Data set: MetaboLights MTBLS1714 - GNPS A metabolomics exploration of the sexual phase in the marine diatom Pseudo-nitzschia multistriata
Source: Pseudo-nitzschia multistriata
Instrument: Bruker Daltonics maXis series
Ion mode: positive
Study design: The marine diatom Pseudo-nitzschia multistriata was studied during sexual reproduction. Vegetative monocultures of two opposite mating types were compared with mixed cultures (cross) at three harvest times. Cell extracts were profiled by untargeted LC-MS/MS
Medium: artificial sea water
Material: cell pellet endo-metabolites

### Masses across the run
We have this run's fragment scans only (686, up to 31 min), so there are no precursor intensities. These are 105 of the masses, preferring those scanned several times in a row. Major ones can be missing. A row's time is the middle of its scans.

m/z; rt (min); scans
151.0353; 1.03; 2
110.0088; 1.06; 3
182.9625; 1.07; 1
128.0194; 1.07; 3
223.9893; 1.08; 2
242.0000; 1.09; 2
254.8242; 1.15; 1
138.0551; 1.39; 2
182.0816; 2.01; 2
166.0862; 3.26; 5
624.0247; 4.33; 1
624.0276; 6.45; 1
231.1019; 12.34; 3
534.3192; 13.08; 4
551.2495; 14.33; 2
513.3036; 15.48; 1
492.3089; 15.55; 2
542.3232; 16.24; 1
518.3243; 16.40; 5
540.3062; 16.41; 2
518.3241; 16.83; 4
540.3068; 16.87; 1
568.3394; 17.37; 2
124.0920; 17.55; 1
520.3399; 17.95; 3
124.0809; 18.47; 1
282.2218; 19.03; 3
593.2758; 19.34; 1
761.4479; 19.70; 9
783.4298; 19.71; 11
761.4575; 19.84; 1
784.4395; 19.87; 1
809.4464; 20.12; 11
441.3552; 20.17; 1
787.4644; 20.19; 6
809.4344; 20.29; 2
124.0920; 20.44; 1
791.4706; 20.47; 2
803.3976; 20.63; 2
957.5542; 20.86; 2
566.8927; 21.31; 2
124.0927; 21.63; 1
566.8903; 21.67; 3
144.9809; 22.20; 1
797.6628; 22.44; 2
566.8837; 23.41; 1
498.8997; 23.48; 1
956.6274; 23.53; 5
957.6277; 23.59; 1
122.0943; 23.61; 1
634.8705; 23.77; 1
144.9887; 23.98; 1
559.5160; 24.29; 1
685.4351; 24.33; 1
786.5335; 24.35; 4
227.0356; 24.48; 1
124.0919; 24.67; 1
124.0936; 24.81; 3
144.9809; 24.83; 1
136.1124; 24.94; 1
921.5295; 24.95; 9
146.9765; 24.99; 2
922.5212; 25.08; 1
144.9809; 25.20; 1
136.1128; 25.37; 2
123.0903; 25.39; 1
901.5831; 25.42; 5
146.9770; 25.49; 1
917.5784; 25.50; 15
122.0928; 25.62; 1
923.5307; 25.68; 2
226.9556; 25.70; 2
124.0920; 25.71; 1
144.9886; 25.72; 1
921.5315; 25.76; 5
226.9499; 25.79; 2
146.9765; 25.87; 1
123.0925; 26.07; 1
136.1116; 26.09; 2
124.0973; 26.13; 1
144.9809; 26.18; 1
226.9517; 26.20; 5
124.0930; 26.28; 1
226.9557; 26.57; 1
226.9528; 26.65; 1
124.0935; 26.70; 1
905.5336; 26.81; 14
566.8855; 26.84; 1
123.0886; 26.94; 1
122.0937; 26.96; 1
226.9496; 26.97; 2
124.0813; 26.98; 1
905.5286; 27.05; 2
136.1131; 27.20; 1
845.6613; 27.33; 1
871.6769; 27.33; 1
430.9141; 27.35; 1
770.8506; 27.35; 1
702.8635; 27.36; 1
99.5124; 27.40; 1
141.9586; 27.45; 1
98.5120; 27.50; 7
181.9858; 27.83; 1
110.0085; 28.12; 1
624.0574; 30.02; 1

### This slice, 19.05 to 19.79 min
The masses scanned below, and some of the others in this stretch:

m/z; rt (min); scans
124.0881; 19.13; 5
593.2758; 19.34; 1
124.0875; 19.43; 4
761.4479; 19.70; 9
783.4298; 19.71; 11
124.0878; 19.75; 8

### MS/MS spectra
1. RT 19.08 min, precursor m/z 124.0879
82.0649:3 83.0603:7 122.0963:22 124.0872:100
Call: Best ion formula, uncertain: C6H10N3+.

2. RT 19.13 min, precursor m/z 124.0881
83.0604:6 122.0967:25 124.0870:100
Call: Best ion formula, uncertain: C6H10N3+.

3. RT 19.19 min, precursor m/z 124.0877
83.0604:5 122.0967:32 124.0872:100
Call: Best ion formula, uncertain: C6H10N3+.

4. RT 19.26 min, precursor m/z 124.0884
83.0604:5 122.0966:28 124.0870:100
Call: Best ion formula, uncertain: C6H10N3+.

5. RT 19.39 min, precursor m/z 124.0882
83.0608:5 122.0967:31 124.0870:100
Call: Best ion formula, uncertain: C6H10N3+.

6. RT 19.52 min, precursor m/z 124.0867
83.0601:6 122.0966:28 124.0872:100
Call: Best ion formula, uncertain: C6H10N3+.

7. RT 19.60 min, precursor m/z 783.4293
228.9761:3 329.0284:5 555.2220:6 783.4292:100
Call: Best ion formula, uncertain: C42H64NaO12+. A better scan would help confirm this. Confidence 0.82.
Peaks:
783.4292: precursor
555.2220: C28H36NaO10+

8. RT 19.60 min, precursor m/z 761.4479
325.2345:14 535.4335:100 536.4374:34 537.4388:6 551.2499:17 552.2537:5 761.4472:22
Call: A weak lead: SQDG 28:0, C37H70O12S, [M+Na]+. A better scan would help confirm this. Confidence 0.54.
Peaks:
761.4472: precursor
325.2345: C17H34NaO4+

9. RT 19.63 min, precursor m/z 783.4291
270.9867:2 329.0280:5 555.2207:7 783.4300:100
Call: Comes out with scan 8, and together they fit one molecule, C37H70O12S, as [M+Na]+ there and [M+2Na-H]+ here. From this scan alone: Best ion formula, uncertain: C42H64NaO12+. A better scan would help confirm this. Confidence 0.81.
Peaks:
783.4300: precursor
555.2207: C28H36NaO10+

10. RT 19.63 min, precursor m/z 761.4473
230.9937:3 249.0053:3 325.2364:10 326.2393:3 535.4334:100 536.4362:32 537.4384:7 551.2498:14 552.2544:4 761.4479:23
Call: A weak lead: SQDG 28:0, C37H70O12S, [M+Na]+. A better scan would help confirm this. Confidence 0.62.

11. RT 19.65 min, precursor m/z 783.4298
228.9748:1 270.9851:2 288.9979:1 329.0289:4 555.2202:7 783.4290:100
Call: Appears at about the same time as scan 8, and the two masses fit one molecule, C37H70O12S, as [M+Na]+ there and [M+2Na-H]+ here. From this scan alone: Best ion formula, uncertain: C42H64NaO12+. A better scan would help confirm this. Confidence 0.77.
Peaks:
783.4290: precursor
555.2202: C28H36NaO10+

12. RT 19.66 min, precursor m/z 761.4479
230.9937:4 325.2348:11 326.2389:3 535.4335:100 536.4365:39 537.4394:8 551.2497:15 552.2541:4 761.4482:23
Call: A weak lead: SQDG 28:0, C37H70O12S, [M+Na]+. A better scan would help confirm this. Confidence 0.53.
Peaks:
761.4482: precursor
551.2497: C23H44NaO11S+
325.2348: C17H34NaO4+

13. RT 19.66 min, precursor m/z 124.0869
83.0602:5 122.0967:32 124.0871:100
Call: Best ion formula, uncertain: C6H10N3+.

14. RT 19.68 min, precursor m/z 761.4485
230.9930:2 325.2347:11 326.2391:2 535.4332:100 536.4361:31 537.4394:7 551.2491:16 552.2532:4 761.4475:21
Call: A weak lead: SQDG 28:0, C37H70O12S, [M+Na]+. A better scan would help confirm this. Confidence 0.60.
Peaks:
761.4475: precursor
551.2491: C23H44NaO11S+
325.2347: C17H34NaO4+

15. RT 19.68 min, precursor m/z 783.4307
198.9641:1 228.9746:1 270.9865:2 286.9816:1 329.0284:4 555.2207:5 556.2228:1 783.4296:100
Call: Appears at about the same time as scan 8, and together they fit one molecule, C37H70O12S, as [M+Na]+ there and [M+2Na-H]+ here. Going by this scan only: Best ion formula, uncertain: C42H64NaO12+. A better scan would help confirm this. Confidence 0.84.
Peaks:
783.4296: precursor
555.2207: C28H36NaO10+

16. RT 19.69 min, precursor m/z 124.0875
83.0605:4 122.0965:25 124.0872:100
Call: Best ion formula, uncertain: C6H10N3+.

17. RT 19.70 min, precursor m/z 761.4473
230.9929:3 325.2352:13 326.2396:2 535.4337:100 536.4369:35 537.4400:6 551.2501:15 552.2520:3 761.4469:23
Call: A weak lead: SQDG 28:0, C37H70O12S, [M+Na]+. A better scan would help confirm this. Confidence 0.63.
Peaks:
761.4469: precursor
325.2352: C17H34NaO4+

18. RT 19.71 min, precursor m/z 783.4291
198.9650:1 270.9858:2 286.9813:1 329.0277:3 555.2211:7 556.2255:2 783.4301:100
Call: Appears at about the same time as scan 8, and the two masses fit one molecule, C37H70O12S, as [M+Na]+ there and [M+2Na-H]+ here. Going by this scan only: Best ion formula, uncertain: C42H64NaO12+. A better scan would help confirm this. Confidence 0.85.
Peaks:
783.4301: precursor
555.2211: C28H36NaO10+
329.0277: C14H10NaO8+

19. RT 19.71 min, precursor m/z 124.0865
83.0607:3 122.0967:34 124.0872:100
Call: Best ion formula, uncertain: C6H10N3+.

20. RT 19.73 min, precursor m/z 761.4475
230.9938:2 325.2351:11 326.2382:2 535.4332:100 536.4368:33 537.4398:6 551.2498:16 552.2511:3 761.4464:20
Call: A weak lead: SQDG 28:0, C37H70O12S, [M+Na]+. A better scan would help confirm this. Confidence 0.64.
Peaks:
761.4464: precursor
325.2351: C17H34NaO4+

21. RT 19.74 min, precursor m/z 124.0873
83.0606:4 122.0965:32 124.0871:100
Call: Best ion formula, uncertain: C6H10N3+.

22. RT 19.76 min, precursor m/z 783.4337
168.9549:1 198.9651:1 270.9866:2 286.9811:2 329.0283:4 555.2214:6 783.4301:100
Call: Appears at about the same time as scan 8, and the two masses fit one molecule, C37H70O12S, as [M+Na]+ there and [M+2Na-H]+ here. Without that clue: Best ion formula, uncertain: C42H64NaO12+. A better scan would help confirm this. Confidence 0.74.
Peaks:
783.4301: precursor
555.2214: C28H36NaO10+

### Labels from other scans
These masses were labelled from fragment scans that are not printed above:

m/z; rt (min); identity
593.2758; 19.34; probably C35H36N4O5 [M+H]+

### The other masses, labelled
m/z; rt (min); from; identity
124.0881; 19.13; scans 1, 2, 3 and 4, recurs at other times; tentatively C6H10N3+ (perhaps background, or a peak's tail)
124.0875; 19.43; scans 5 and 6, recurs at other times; tentatively C6H10N3+ (perhaps background, or a peak's tail)
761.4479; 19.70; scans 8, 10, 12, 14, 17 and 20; tentatively SQDG 28:0, C37H70O12S [M+Na]+
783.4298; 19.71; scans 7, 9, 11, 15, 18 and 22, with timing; tentatively C42H64NaO12+, though it may just be [M+2Na-H]+ of the molecule that gives 761.4479 (tentatively SQDG 28:0)
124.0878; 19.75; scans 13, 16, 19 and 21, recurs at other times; tentatively C6H10N3+ (perhaps background, or a peak's tail)